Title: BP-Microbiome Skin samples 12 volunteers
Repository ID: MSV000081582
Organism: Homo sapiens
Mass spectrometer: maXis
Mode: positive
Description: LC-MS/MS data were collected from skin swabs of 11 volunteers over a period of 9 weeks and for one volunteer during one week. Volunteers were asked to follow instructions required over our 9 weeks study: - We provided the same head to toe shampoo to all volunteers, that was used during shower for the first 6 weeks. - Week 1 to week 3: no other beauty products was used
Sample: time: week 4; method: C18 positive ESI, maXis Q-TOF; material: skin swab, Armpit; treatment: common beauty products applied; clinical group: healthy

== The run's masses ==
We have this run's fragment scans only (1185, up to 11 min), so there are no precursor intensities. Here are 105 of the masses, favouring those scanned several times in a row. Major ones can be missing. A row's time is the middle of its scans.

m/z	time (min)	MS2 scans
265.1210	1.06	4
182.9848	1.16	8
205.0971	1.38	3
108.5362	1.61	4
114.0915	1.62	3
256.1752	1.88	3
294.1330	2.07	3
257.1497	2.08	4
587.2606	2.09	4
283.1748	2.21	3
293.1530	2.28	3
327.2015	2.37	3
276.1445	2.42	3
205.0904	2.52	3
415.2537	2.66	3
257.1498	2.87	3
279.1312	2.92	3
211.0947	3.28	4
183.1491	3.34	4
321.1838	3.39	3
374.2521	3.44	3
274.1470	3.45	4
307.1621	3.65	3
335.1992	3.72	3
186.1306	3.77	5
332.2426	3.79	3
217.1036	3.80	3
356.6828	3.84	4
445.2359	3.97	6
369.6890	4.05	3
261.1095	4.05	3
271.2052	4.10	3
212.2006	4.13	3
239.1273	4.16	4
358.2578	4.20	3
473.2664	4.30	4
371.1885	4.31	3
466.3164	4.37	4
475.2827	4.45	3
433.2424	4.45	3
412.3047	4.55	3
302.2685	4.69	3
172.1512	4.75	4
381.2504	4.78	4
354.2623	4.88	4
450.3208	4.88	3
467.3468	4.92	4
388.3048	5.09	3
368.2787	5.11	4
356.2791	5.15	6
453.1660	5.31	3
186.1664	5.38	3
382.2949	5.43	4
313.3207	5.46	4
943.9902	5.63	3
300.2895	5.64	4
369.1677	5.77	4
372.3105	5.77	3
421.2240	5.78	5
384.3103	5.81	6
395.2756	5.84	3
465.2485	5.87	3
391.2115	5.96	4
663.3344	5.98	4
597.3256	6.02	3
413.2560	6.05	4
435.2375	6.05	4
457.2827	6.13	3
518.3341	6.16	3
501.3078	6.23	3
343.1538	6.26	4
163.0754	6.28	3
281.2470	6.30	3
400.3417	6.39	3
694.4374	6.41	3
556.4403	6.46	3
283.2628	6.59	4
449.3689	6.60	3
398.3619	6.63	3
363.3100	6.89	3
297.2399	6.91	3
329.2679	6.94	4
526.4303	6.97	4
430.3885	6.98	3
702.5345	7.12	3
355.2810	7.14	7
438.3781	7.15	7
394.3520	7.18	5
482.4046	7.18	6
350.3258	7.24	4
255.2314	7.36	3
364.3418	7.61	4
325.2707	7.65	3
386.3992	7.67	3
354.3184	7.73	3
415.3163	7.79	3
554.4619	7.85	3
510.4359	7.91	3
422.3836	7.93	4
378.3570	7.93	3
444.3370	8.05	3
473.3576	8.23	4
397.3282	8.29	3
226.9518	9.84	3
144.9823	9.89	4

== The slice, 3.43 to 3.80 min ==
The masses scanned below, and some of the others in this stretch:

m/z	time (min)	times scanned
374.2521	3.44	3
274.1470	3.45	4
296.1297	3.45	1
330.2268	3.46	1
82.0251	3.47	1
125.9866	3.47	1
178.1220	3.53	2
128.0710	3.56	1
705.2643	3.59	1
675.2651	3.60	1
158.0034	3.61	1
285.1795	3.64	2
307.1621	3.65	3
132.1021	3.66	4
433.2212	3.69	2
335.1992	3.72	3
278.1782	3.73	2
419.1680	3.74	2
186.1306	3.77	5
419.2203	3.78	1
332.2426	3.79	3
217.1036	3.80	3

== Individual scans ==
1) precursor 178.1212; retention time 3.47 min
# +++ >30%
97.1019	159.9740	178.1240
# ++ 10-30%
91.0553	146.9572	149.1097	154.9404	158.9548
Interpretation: Tentative composition C11H16NO+. A better scan would help confirm this.

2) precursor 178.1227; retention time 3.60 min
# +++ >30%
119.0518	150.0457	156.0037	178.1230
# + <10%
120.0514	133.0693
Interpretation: Ion formula C11H16NO+; adduct and structure open. A better scan would help confirm this. Much of the strong signal is not assigned to this ion.

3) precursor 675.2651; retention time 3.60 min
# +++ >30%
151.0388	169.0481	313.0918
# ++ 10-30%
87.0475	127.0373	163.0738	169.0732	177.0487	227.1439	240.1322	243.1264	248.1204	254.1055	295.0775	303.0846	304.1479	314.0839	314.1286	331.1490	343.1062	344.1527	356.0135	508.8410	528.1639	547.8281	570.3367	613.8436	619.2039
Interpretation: Tentative composition C34H43O14+. Estimated probability 0.81.
Fragment ions: 619.2039: C30H35O14+ (C4H8 lost); 331.1490: C26H19+; 313.0918: C14H17O8+; 303.0846: C16H15O6+; 295.0775: C21H11O2+; 227.1439: C16H19O+; 169.0481: C8H9O4+; 163.0738: C10H11O2+; 151.0388: C8H7O3+
Ranked candidates for C34H42O14 [M+H]+: COc1cc(CC(CO)C(CO)Cc2ccc(OC3OC(COC(=O)c4ccc(O)c(OC)c4)C(O)C(O)C3O)c(OC)c2)ccc1O: 0.13; something else: 0.87

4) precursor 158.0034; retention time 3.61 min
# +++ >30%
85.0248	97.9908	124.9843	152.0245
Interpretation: Tentative composition C2H9NO3PS+.

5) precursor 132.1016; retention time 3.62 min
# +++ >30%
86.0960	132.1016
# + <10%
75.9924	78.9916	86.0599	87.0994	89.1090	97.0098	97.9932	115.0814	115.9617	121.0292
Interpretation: [M+H]+ of C6H13NO2; a weak lead is Leucine, CC(C)CC(N)C(=O)O or something close to it. A better scan would help confirm this. Estimated probability 0.54.
Fragment ions: 132.1016: precursor; 86.0960: C5H12N+ (CH2O2 lost); 86.0599: C4H8NO+ (C2H6O lost)

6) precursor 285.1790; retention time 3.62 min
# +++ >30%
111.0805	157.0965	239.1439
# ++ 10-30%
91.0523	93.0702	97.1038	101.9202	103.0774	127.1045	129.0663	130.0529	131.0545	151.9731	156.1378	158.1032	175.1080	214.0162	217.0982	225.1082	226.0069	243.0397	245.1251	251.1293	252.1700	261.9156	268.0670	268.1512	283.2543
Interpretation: Ion formula C14H25N2O4+; adduct and structure open. A better scan would help confirm this.

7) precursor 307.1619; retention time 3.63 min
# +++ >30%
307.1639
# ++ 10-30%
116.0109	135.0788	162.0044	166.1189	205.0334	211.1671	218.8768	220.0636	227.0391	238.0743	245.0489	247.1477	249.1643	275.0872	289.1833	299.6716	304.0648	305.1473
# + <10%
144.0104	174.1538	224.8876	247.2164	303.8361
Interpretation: Tentative composition C14H24N2NaO4+. Another ion of the same compound would help confirm this.

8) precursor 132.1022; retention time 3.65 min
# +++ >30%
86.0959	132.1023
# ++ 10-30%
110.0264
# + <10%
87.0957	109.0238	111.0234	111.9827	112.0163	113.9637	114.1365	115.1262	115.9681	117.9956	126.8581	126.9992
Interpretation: [M+H]+ of C6H13NO2; a weak lead is Leucine, CC(C)CC(N)C(=O)O or something close to it. A better scan would help confirm this. Estimated probability 0.59.
Fragment ions: 132.1023: precursor; 86.0959: C5H12N+ (CH2O2 lost)

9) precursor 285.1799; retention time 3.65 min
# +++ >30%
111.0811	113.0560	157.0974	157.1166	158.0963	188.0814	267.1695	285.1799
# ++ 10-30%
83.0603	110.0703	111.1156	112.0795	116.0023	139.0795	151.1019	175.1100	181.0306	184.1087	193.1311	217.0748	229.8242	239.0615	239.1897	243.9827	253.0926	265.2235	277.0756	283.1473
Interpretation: Ion formula C14H25N2O4+; adduct and structure open. A better scan would help confirm this.

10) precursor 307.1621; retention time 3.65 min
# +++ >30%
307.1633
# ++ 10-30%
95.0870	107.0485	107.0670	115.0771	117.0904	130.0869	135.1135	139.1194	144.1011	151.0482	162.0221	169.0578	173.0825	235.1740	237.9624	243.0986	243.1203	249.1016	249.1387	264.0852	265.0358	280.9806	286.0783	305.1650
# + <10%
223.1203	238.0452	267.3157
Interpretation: Tentative composition C14H24N2NaO4+. Another ion of the same compound would help confirm this.

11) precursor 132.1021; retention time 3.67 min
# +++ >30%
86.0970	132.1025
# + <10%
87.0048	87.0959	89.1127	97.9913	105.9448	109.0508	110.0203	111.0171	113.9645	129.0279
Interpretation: [M+H]+ of C6H13NO2; a weak lead is Leucine, CC(C)CC(N)C(=O)O or something close to it. A better scan would help confirm this. Estimated probability 0.57.
Fragment ions: 132.1025: precursor; 86.0970: C5H12N+ (CH2O2 lost)

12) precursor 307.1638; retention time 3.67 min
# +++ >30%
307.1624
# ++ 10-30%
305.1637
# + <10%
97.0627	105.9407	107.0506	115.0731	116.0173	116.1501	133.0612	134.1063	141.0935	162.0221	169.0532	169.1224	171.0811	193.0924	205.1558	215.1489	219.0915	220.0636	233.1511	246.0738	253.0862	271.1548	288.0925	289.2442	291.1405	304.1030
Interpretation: Tentative composition C14H24N2NaO4+. Another ion of the same compound would help confirm this.

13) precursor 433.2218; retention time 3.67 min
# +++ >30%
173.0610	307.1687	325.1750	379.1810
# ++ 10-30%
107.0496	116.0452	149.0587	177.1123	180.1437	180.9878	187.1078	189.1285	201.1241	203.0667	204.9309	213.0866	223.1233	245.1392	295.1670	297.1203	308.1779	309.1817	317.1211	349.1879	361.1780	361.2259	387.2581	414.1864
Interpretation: Tentative composition C24H33O7+. A better scan would help confirm this. Much of the strong signal is not assigned to this ion.

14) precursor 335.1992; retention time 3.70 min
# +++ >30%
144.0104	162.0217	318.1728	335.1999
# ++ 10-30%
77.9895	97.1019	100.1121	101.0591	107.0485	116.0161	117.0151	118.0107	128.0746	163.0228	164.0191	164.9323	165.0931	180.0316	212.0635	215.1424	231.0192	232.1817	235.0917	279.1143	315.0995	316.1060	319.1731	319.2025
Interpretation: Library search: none. Formula candidates: C15H31N2O4S+, score 0.63. Assuming C15H31N2O4S+: fragments: 318.1728 C15H28NO4S+, 180.0316 C5H10NO4S+, 165.0931 C7H17O2S+, 162.0217 C5H8NO3S+, 144.0104 C5H6NO2S+, 116.0161 C4H6NOS+, 107.0485 C7H7O+, 101.0591 C5H9O2+, 100.1121 C6H14N+, 97.1019 C7H13+. Losses from the precursor: NH3 to 318.1728.

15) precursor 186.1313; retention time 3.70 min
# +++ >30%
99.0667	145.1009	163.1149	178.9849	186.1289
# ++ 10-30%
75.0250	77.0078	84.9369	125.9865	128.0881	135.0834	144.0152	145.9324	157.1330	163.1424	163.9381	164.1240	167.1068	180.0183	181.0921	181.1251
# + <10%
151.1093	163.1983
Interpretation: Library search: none. No confident formula. By mass alone: 163.1424 C7H19N2O2+.

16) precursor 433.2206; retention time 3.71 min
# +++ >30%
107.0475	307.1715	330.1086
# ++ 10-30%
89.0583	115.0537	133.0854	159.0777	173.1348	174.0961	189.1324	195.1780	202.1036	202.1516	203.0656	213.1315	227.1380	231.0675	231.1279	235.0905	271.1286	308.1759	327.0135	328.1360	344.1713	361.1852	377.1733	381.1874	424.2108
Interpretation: Tentative composition C24H33O7+. A better scan would help confirm this. Much of the strong signal is not assigned to this ion.

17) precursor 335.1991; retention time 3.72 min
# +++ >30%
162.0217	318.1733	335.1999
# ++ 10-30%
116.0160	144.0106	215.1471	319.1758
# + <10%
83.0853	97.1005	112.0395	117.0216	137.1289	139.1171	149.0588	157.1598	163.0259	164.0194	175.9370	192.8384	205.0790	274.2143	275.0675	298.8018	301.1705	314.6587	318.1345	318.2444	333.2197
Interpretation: Tentative composition C15H31N2O4S+. Estimated probability 0.53.
Fragment ions: 335.1999: precursor; 318.1733: C15H28NO4S+ (NH3 lost); 215.1471: C12H23OS+ (C3H8N2O3 lost); 162.0217: C5H8NO3S+ (C10H23NO lost); 157.1598: C10H21O+ (C5H10N2O3S lost); 144.0106: C5H6NO2S+; 116.0160: C4H6NOS+; 97.1005: C7H13+; 83.0853: C6H11+

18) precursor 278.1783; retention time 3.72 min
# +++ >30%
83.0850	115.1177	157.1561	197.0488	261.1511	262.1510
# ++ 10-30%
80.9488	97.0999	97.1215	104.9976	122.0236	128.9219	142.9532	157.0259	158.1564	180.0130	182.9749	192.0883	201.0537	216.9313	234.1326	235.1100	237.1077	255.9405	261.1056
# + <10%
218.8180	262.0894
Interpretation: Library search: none. No confident formula. Losses from the precursor: NH3 to 261.1511. By mass alone: 97.0999 C7H13+, 83.0850 C6H11+.

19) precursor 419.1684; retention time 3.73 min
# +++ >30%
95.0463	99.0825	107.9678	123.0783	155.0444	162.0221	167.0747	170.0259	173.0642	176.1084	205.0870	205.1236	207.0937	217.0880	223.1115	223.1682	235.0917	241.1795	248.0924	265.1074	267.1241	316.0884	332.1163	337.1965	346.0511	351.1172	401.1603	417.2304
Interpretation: [M+H]+ of C22H26O8; best candidate, uncertain: syringaresinol, COc1cc(C2OCC3C(c4cc(OC)c(O)c(OC)c4)OCC23)cc(OC)c1O. Much of the strong signal is not assigned to this ion.

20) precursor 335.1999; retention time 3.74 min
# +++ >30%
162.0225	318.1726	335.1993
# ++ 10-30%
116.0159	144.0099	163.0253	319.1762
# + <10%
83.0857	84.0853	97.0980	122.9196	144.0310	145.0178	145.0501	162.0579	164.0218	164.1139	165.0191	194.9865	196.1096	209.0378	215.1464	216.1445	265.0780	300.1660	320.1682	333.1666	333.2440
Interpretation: Tentative composition C15H31N2O4S+. Estimated probability 0.53.
Fragment ions: 335.1993: precursor; 318.1726: C15H28NO4S+ (NH3 lost); 215.1464: C12H23OS+ (C3H8N2O3 lost); 162.0225: C5H8NO3S+ (C10H23NO lost); 144.0099: C5H6NO2S+; 116.0159: C4H6NOS+

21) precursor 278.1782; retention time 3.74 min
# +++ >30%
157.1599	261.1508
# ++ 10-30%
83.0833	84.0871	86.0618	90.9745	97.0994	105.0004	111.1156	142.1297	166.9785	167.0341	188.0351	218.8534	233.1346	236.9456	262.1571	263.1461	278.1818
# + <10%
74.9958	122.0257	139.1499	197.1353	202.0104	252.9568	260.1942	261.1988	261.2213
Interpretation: Ion formula C13H28NO3S+; adduct and structure open. A better scan would help confirm this. Estimated probability 0.92.
Fragment ions: 261.1508: C13H25O3S+ (NH3 lost); 197.1353: C12H21S+; 157.1599: C10H21O+ (C3H7NO2S lost); 122.0257: C3H8NO2S+ (C10H20O lost); 111.1156: C8H15+ (C5H13NO3S lost); 105.0004: C3H5O2S+ (C10H23NO lost)

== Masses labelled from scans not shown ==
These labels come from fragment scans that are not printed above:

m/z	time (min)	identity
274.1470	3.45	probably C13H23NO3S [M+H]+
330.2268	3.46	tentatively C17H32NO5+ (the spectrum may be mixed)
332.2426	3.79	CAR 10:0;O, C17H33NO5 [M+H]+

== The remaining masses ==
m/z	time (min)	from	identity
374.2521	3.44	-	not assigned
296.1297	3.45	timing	probably [M+Na]+ of the molecule that gives 274.1470 (C13H23NO3S)
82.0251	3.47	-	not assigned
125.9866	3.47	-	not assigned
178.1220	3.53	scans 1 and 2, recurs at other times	tentatively C11H16NO+ (perhaps background, or a peak's tail)
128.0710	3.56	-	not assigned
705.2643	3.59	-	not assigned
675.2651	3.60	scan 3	tentatively C34H43O14+
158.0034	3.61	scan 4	tentatively C2H9NO3PS+
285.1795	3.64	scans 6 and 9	probably C14H25N2O4+
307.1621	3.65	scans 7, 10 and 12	tentatively C14H24N2NaO4+
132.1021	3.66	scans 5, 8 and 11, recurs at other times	tentatively Leucine or an isomer, C6H13NO2 [M+H]+ (perhaps background, or a peak's tail)
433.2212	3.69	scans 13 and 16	tentatively C24H33O7+ (the spectrum may be mixed)
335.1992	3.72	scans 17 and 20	tentatively C15H31N2O4S+
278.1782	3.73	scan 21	probably C13H28NO3S+
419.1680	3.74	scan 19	tentatively syringaresinol, C22H26O8 [M+H]+ (the spectrum may be mixed)
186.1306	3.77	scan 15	not assigned
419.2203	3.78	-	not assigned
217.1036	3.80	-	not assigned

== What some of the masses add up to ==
- At 3.45 min, 2 masses probably come from one molecule, C13H23NO3S: 274.1470 [M+H]+ and 296.1297 [M+Na]+.